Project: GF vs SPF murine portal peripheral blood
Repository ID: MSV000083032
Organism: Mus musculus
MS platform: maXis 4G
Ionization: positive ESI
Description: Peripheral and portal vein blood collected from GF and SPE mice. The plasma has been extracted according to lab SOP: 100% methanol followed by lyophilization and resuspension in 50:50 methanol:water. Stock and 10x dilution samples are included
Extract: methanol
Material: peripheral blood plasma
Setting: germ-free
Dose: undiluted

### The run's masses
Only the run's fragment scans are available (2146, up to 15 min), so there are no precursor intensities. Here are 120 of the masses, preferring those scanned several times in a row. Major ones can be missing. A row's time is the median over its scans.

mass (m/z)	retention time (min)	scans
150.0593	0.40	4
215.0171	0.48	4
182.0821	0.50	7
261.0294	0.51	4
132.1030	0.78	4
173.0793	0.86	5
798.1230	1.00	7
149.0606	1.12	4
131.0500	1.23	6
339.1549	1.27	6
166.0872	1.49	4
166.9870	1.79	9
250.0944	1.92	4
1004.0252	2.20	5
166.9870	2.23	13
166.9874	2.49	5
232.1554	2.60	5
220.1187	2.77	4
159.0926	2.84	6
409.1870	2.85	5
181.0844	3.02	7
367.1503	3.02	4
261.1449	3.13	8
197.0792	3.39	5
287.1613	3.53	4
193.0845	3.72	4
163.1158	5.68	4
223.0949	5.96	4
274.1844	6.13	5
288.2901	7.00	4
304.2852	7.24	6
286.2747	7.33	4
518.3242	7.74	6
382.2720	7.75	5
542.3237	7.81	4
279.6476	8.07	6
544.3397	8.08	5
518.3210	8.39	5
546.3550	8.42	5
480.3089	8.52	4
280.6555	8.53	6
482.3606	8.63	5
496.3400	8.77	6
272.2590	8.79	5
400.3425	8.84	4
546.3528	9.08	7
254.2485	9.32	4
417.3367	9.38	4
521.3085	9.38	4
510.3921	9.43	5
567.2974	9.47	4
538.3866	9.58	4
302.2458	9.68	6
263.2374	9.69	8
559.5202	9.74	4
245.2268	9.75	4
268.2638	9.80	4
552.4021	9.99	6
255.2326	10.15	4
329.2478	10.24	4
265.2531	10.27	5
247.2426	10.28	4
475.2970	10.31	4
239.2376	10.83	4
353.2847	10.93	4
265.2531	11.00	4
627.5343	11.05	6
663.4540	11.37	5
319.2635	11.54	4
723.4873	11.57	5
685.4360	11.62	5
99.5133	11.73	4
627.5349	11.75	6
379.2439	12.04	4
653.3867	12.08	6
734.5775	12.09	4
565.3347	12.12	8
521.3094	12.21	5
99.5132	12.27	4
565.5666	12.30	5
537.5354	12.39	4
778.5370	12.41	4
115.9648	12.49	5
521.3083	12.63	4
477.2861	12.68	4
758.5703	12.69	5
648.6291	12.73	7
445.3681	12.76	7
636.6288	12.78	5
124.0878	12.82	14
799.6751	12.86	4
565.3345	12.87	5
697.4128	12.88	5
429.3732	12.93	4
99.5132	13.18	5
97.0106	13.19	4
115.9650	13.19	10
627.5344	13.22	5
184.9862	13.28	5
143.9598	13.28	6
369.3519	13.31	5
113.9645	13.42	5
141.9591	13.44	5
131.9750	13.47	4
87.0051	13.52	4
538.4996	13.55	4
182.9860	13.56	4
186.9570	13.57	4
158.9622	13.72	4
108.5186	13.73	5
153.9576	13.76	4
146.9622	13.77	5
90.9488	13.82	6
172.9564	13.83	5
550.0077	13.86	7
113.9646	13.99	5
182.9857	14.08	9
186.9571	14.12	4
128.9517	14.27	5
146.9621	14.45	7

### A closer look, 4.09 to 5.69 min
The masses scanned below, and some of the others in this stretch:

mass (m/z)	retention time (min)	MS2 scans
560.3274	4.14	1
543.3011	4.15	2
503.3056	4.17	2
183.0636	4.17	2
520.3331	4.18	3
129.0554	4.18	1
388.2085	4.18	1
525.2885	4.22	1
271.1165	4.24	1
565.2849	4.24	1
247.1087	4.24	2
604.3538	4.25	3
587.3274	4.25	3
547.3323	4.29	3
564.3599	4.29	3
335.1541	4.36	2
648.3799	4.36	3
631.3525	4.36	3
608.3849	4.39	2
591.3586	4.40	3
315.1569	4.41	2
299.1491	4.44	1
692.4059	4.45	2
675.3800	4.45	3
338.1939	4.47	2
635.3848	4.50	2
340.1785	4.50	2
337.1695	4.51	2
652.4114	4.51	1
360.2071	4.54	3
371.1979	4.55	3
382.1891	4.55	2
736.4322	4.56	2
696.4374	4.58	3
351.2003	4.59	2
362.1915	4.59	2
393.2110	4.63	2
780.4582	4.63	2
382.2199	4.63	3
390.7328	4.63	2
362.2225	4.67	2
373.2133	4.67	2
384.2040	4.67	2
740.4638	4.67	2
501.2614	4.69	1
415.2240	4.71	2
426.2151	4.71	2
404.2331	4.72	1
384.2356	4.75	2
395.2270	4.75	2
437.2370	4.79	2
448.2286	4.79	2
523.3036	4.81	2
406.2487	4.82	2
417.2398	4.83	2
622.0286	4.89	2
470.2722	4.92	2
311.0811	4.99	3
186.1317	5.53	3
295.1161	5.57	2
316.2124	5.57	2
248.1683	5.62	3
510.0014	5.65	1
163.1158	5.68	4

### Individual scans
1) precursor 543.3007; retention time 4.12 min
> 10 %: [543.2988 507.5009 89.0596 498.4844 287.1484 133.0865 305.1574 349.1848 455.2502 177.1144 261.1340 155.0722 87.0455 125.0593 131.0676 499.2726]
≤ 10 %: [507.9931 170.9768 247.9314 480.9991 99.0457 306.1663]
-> Best ion formula, uncertain: C24H47O13+. This scan alone may not settle the call.

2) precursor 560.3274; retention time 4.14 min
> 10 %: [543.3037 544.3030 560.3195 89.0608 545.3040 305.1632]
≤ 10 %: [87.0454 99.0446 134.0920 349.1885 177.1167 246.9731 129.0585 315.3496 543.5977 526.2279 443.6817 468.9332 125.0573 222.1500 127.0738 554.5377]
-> The ion is C24H50NO13+. This scan alone may not settle the call.
Fragment ions:
- 87.0454 = C4H7O2+
- 89.0608 = C4H9O2+
- 99.0446 = C5H7O2+
- 222.1500 = C13H20NO2+
- 543.3037 = C24H47O13+
- 544.3030 = C23H46NO13+

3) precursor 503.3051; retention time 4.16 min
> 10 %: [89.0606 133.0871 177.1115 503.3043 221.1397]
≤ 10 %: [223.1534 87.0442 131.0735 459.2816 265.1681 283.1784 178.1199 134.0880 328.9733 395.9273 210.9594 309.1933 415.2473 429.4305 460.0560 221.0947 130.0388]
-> The ion is C22H47O12+. Class: Organooxygen compounds.
Fragment ions:
- 87.0442 = C4H7O2+
- 89.0606 = C4H9O2+
- 133.0871 = C6H13O3+
- 221.1397 = C10H21O5+
- 223.1534 = C10H23O5+
- 265.1681 = C12H25O6+
- 283.1784 = C12H27O7+
- 459.2816 = C20H43O11+
- 503.3043 = C22H47O12+ precursor

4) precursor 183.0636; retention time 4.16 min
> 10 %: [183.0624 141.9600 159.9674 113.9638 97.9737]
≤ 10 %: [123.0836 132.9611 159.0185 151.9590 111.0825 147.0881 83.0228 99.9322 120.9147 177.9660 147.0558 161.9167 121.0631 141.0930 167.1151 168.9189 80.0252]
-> Reads as inorganic or metal-containing ion. This scan alone may not settle the call.

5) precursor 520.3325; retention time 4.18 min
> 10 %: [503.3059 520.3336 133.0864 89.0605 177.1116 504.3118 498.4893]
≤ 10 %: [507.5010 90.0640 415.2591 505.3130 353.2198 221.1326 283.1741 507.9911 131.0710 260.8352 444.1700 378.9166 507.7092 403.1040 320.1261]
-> [M+NH4]+ of C22H46O12, probably undecaethylene glycol, OCCOCCOCCOCCOCCOCCOCCOCCOCCOCCOCCO.
Candidates for C22H46O12 [M+NH4]+, with the chance of each:
- undecaethylene glycol, OCCOCCOCCOCCOCCOCCOCCOCCOCCOCCOCCO, p=81%
- not listed, p=19%
Fragment ions:
- 89.0605 = C4H9O2+ from *CCOCCO
- 131.0710 = C6H11O3+
- 133.0864 = C6H13O3+ from *CCOCCOCCO
- 177.1116 = C8H17O4+ from *CCOCCOCCOCCO
- 221.1326 = C17H17+
- 283.1741 = C12H27O7+ from *OCCOCCOCCOCCOCCOCCO
- 503.3059 = C22H47O12+
- 520.3336 = C22H50NO12+ precursor

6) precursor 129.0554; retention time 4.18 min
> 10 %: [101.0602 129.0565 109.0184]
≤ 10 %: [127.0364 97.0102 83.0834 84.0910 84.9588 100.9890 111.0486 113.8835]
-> The ion is C6H9O3+. This scan alone may not settle the call.
Candidates for C6H10O4 [M+H-H2O]+, with the chance of each:
- Monomethyl glutaric acid, COC(=O)CCCC(=O)O, p=28%
- adipic acid, O=C(O)CCCCC(=O)O, p=8%
- 2-Methylglutaric acid, CC(CCC(=O)O)C(=O)O, p=3%
- not listed, p=61%
Fragment ions:
- 101.0602 = C5H9O2+
- 129.0565 = C6H9O3+ precursor

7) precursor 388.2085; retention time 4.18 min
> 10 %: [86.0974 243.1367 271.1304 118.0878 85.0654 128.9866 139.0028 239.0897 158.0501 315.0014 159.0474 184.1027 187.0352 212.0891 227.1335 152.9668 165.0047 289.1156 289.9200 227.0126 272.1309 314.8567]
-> The ion is C17H30N3O7+. This scan alone may not settle the call.
Fragment ions:
- 85.0654 = C5H9O+
- 86.0974 = C5H12N+
- 118.0878 = C5H12NO2+
- 165.0047 = C4H5O7+
- 187.0352 = C6H7N2O5+
- 212.0891 = C5H14N3O6+
- 239.0897 = C7H15N2O7+
- 243.1367 = C11H19N2O4+
- 271.1304 = C12H19N2O5+

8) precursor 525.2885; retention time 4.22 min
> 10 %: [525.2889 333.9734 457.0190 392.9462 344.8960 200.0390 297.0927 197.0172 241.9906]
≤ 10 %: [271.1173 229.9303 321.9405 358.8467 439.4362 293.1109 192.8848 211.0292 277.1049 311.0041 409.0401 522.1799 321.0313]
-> Appears at about the same time as scan 5, and together they fit one molecule, C22H46O12, as [M+NH4]+ there and [M+Na]+ here. The ion is then C22H46NaO12+.

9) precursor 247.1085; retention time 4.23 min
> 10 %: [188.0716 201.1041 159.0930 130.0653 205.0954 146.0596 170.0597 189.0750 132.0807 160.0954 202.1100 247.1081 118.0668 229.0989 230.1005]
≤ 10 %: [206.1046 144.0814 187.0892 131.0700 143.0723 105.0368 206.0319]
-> Level 3: C13H14N2O3 | [M+H]+ | N-Acetyltryptophan or isomer | CC(=O)NC(Cc1c[nH]c2ccccc12)C(=O)O.
Fragment ions:
- 118.0668 = C8H8N+
- 130.0653 = C9H8N+
- 132.0807 = C9H10N+
- 144.0814 = C10H10N+
- 146.0596 = C9H8NO+
- 159.0930 = C10H11N2+
- 170.0597 = C11H8NO+
- 187.0892 = C11H11N2O+
- 188.0716 = C11H10NO2+
- 201.1041 = C12H13N2O+
- 229.0989 = C13H13N2O2+
- 247.1081 = C13H15N2O3+ precursor

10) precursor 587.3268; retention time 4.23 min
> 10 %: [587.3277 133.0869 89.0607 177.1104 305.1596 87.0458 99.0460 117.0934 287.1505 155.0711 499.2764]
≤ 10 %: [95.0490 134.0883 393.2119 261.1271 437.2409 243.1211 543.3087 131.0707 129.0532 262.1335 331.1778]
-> Best ion formula, uncertain: C26H51O14+. Another ion of the same compound would help confirm this.
Fragment ions:
- 87.0458 = C4H7O2+
- 89.0607 = C4H9O2+
- 95.0490 = C6H7O+
- 99.0460 = C5H7O2+
- 131.0707 = C6H11O3+
- 133.0869 = C6H13O3+
- 155.0711 = C8H11O3+
- 261.1271 = C19H17O+
- 287.1505 = C14H23O6+
- 305.1596 = C14H25O7+
- 393.2119 = C18H33O9+
- 437.2409 = C20H37O10+
- 499.2764 = C22H43O12+
- 543.3087 = C24H47O13+
- 587.3277 = C26H51O14+ precursor

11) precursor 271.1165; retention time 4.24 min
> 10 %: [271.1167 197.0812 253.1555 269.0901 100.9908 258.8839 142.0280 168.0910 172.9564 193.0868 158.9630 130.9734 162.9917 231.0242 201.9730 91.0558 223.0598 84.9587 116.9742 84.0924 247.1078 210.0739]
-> Low-mass fragments fit 91.0558 C7H7+. No formula scored well. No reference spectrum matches.

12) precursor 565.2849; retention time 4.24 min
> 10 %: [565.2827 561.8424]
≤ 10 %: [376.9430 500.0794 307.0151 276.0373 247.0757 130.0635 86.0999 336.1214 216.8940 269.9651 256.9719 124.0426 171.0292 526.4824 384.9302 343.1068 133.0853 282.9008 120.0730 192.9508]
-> Best ion formula, uncertain: C24H46NaO13+. Another ion of the same compound would help confirm this.

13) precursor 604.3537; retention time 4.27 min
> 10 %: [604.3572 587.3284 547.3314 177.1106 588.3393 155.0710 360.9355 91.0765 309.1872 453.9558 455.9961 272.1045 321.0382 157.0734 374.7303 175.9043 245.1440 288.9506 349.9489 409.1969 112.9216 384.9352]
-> The ion is C26H54NO14+. This scan alone may not settle the call.

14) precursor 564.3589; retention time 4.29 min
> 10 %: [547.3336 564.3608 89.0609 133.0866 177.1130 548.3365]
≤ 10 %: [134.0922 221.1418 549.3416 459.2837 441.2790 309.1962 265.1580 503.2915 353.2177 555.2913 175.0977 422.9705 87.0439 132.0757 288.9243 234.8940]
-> C24H50O13, [M+NH4]+: dodecaethylene glycol or an isomer (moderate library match). OCCOCCOCCOCCOCCOCCOCCOCCOCCOCCOCCOCCO. Compound class: Organic oxygen compounds > Organooxygen compounds.
Fragment ions:
- 87.0439 = C4H7O2+
- 89.0609 = C4H9O2+
- 133.0866 = C6H13O3+
- 175.0977 = C8H15O4+
- 177.1130 = C8H17O4+
- 265.1580 = C19H21O+
- 547.3336 = C24H51O13+
- 564.3608 = C24H54NO13+ precursor

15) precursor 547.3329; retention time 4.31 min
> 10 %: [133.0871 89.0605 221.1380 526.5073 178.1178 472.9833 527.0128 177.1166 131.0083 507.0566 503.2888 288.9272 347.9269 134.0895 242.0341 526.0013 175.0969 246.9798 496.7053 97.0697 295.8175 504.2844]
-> Appears at about the same time as scan 14, and the two masses fit one molecule, C24H50O13, as [M+NH4]+ there and [M+H]+ here. [M+H]+ of C24H50O13, probably dodecaethylene glycol, OCCOCCOCCOCCOCCOCCOCCOCCOCCOCCOCCOCCO.

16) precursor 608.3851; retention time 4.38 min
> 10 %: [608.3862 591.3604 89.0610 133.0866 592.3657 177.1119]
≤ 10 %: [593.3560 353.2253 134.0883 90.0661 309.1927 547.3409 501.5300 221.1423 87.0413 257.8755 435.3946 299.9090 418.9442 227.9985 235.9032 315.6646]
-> [M+NH4]+ of C26H54O14, probably HO-PEG13-OH, OCCOCCOCCOCCOCCOCCOCCOCCOCCOCCOCCOCCOCCO. Class: Organooxygen compounds.
Candidates for C26H54O14 [M+NH4]+, with the chance of each:
- HO-PEG13-OH, OCCOCCOCCOCCOCCOCCOCCOCCOCCOCCOCCOCCOCCO, p=83%
- not listed, p=17%
Fragment ions:
- 89.0610 = C4H9O2+ from *CCOCCO
- 133.0866 = C6H13O3+ from *CCOCCOCCO
- 177.1119 = C8H17O4+ from *CCOCCOCCOCCO
- 309.1927 = C14H29O7+ from *CCOCCOCCOCCOCCOCCOCCO
- 591.3604 = C26H55O14+
- 608.3862 = C26H58NO14+ precursor

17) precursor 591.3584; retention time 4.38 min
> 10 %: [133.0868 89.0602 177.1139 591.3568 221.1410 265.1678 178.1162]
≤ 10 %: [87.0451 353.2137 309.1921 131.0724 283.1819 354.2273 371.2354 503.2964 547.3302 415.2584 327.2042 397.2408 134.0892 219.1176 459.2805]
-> Appears at about the same time as scan 16, and together they fit one molecule, C26H54O14, as [M+NH4]+ there and [M+H]+ here. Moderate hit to HO-PEG13-OH, OCCOCCOCCOCCOCCOCCOCCOCCOCCOCCOCCOCCOCCO; C26H54O14 as [M+H]+. The formula is firmer than the structure.
Fragment ions:
- 87.0451 = C4H7O2+
- 89.0602 = C4H9O2+
- 131.0724 = C6H11O3+
- 133.0868 = C6H13O3+
- 177.1139 = C8H17O4+
- 221.1410 = C10H21O5+
- 265.1678 = C12H25O6+
- 591.3568 = C26H55O14+ precursor

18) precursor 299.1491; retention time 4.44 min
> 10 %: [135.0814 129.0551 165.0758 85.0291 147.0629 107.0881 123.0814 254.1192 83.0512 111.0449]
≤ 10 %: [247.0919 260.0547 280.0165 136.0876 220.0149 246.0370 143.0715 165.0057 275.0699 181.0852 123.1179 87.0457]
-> Best ion formula, uncertain: C15H23O6+.
Fragment ions:
- 85.0291 = C4H5O2+
- 87.0457 = C4H7O2+
- 111.0449 = C6H7O2+
- 123.0814 = C8H11O+
- 123.1179 = C9H15+
- 129.0551 = C6H9O3+
- 135.0814 = C9H11O+
- 143.0715 = C7H11O3+
- 165.0758 = C6H13O5+

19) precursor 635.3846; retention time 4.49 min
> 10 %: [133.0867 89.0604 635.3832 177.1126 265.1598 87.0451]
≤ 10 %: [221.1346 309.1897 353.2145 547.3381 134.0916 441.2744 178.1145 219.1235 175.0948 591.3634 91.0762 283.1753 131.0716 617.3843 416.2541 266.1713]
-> Tentatively HO-PEG14-OH, OCCOCCOCCOCCOCCOCCOCCOCCOCCOCCOCCOCCOCCOCCO (C28H58O15, [M+H]+). Class: Organooxygen compounds.
Candidates for C28H58O15 [M+H]+, with the chance of each:
- HO-PEG14-OH, OCCOCCOCCOCCOCCOCCOCCOCCOCCOCCOCCOCCOCCOCCO, p=66%
- not listed, p=34%
Fragment ions:
- 87.0451 = C4H7O2+
- 89.0604 = C4H9O2+
- 91.0762 = C4H11O2+
- 131.0716 = C6H11O3+
- 133.0867 = C6H13O3+
- 177.1126 = C8H17O4+
- 219.1235 = C10H19O5+
- 221.1346 = C17H17+
- 265.1598 = C19H21O+
- 283.1753 = C12H27O7+
- 309.1897 = C14H29O7+
- 441.2744 = C20H41O10+
- 547.3381 = C24H51O13+
- 591.3634 = C26H55O14+
- 635.3832 = C28H59O15+ precursor

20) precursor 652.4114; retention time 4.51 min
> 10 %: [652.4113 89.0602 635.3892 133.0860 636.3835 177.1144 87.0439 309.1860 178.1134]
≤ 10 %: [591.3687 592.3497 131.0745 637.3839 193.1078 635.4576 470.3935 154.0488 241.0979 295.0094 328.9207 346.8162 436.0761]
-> Comes out with scan 19, and together they fit one molecule, C28H58O15, as [M+H]+ there and [M+NH4]+ here. The ion is then C28H62NO15+.
Fragment ions:
- 87.0439 = C4H7O2+
- 89.0602 = C4H9O2+
- 133.0860 = C6H13O3+
- 177.1144 = C8H17O4+
- 193.1078 = C8H17O5+
- 309.1860 = C21H25O2+
- 635.3892 = C28H59O15+
- 636.3835 = C27H58NO15+
- 652.4113 = C28H62NO15+ precursor

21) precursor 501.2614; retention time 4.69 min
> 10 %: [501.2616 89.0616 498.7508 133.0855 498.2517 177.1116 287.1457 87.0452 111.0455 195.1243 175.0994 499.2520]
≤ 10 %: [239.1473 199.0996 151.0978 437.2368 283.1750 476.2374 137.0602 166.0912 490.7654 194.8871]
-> Low-mass fragments fit 89.0616 C4H9O2+, 87.0452 C4H7O2+. No formula scored well. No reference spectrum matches.

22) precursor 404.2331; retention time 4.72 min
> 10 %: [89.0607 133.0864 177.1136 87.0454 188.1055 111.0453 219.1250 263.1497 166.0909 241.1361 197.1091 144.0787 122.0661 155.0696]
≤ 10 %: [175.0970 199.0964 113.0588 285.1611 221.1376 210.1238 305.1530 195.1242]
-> Low-mass fragments fit 89.0607 C4H9O2+, 87.0454 C4H7O2+. No formula scored well. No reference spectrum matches.

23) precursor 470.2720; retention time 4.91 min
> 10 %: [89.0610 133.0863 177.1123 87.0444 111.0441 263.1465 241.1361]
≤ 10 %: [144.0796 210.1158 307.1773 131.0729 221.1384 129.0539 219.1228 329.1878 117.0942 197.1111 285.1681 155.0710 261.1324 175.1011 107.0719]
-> Low-mass fragments fit 89.0610 C4H9O2+, 87.0444 C4H7O2+. No formula scored well. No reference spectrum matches.

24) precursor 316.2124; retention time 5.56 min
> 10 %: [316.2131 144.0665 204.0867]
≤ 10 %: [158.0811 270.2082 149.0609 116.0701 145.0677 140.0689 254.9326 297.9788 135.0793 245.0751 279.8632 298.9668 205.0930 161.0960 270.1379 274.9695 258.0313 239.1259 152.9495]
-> Likely formula C16H29NO5 ([M+H]+, ion C16H30NO5+). Class: Carboxylic acids and derivatives.
Fragment ions:
- 116.0701 = C5H10NO2+
- 144.0665 = C6H10NO3+
- 149.0609 = C9H9O2+
- 158.0811 = C7H12NO3+
- 204.0867 = C8H14NO5+
- 270.2082 = C15H28NO3+
- 316.2131 = C16H30NO5+ precursor

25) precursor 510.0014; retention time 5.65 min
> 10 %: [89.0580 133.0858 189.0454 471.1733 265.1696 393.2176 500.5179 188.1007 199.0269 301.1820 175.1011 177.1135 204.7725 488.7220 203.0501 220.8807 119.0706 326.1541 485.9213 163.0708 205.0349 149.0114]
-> Low-mass fragments fit 119.0706 C5H11O3+. No formula scored well. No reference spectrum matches.

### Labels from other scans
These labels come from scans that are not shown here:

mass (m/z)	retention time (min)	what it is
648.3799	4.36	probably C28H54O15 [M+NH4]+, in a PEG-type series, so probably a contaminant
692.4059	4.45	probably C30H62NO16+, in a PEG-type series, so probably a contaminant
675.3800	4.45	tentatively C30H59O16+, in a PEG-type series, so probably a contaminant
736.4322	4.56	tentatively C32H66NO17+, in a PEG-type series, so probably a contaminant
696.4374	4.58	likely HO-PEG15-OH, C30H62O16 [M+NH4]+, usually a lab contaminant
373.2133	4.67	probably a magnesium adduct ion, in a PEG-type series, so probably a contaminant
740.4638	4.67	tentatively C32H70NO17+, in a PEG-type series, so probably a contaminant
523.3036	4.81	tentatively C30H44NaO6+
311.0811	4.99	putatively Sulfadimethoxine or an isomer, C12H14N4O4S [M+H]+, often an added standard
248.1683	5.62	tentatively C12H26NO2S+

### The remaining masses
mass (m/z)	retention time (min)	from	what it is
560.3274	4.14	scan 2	probably C24H50NO13+, in a PEG-type series, so probably a contaminant
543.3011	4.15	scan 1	tentatively C24H47O13+, in a PEG-type series, so probably a contaminant
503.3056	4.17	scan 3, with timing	probably [M+H]+ of the molecule that gives 520.3331 (likely undecaethylene glycol), usually a lab contaminant
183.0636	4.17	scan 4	probably an inorganic or metal-containing ion
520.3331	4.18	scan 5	likely undecaethylene glycol, C22H46O12 [M+NH4]+, usually a lab contaminant
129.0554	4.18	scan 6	probably C6H9O3+
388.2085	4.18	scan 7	probably C17H30N3O7+
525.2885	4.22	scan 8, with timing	probably [M+Na]+ of the molecule that gives 520.3331 (likely undecaethylene glycol), usually a lab contaminant
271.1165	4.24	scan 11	unknown
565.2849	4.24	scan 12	tentatively C24H46NaO13+
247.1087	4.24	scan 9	tentatively N-Acetyltryptophan or an isomer, C13H14N2O3 [M+H]+
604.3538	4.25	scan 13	probably C26H54NO14+, in a PEG-type series, so probably a contaminant
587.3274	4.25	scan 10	tentatively C26H51O14+, in a PEG-type series, so probably a contaminant
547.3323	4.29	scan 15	likely dodecaethylene glycol, C24H50O13 [M+H]+, usually a lab contaminant
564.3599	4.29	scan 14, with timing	probably [M+NH4]+ of the molecule that gives 547.3323 (likely dodecaethylene glycol), usually a lab contaminant
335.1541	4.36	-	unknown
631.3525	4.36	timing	probably [M+H]+ of the molecule that gives 648.3799 (C28H54O15), in a PEG-type series, so probably a contaminant
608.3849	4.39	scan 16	likely HO-PEG13-OH, C26H54O14 [M+NH4]+, usually a lab contaminant
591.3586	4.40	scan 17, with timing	probably [M+H]+ of the molecule that gives 608.3849 (likely HO-PEG13-OH), usually a lab contaminant
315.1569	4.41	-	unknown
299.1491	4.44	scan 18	tentatively C15H23O6+
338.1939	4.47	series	probably an ethoxylated polymer, one of a series with steps of C2H4O
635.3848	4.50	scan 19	tentatively HO-PEG14-OH, C28H58O15 [M+H]+, usually a lab contaminant
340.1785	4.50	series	probably an ethoxylated polymer, one of a series with steps of C2H4O
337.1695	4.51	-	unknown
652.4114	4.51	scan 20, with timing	probably [M+NH4]+ of the molecule that gives 635.3848 (tentatively HO-PEG14-OH), usually a lab contaminant
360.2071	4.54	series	probably an ethoxylated polymer, one of a series with steps of C2H4O
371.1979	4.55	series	probably an ethoxylated polymer, one of a series with steps of C2H4O
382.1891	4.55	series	probably an ethoxylated polymer, one of a series with steps of C2H4O
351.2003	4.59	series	probably an ethoxylated polymer, one of a series with steps of C2H4O
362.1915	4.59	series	probably an ethoxylated polymer, one of a series with steps of C2H4O
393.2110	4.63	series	probably an ethoxylated polymer, one of a series with steps of C2H4O
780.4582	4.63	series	probably an ethoxylated polymer, one of a series with steps of C2H4O
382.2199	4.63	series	probably an ethoxylated polymer, one of a series with steps of C2H4O
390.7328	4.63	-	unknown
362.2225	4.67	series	probably an ethoxylated polymer, one of a series with steps of C2H4O
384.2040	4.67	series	probably an ethoxylated polymer, one of a series with steps of C2H4O
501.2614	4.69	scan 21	unknown
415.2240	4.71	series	probably an ethoxylated polymer, one of a series with steps of C2H4O
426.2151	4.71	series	probably an ethoxylated polymer, one of a series with steps of C2H4O
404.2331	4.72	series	probably an ethoxylated polymer, one of a series with steps of C2H4O
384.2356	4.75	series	probably an ethoxylated polymer, one of a series with steps of C2H4O
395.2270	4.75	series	probably an ethoxylated polymer, one of a series with steps of C2H4O
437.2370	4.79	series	probably an ethoxylated polymer, one of a series with steps of C2H4O
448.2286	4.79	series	probably an ethoxylated polymer, one of a series with steps of C2H4O
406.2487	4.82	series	probably an ethoxylated polymer, one of a series with steps of C2H4O
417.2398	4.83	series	probably an ethoxylated polymer, one of a series with steps of C2H4O
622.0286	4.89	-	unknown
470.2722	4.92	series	probably an ethoxylated polymer, one of a series with steps of C2H4O
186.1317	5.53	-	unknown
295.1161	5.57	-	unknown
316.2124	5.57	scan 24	probably C16H29NO5 [M+H]+
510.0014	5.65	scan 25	unknown
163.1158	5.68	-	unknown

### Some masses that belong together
- At 4.18 min, 3 masses probably come from one molecule, likely undecaethylene glycol (C22H46O12), usually a lab contaminant: 520.3331 [M+NH4]+, 503.3056 [M+H]+ and 525.2885 [M+Na]+.
- At 4.29 min, 2 masses probably come from one molecule, likely dodecaethylene glycol (C24H50O13), usually a lab contaminant: 547.3323 [M+H]+ and 564.3599 [M+NH4]+.
- At 4.36 min, 2 masses probably come from one molecule, C28H54O15, in a PEG-type series, so probably a contaminant: 648.3799 [M+NH4]+ and 631.3525 [M+H]+.
- At 4.39 min, 2 masses probably come from one molecule, likely HO-PEG13-OH (C26H54O14), usually a lab contaminant: 608.3849 [M+NH4]+ and 591.3586 [M+H]+.
- At 4.50 min, 2 masses probably come from one molecule, tentatively HO-PEG14-OH (C28H58O15), usually a lab contaminant: 635.3848 [M+H]+ and 652.4114 [M+NH4]+.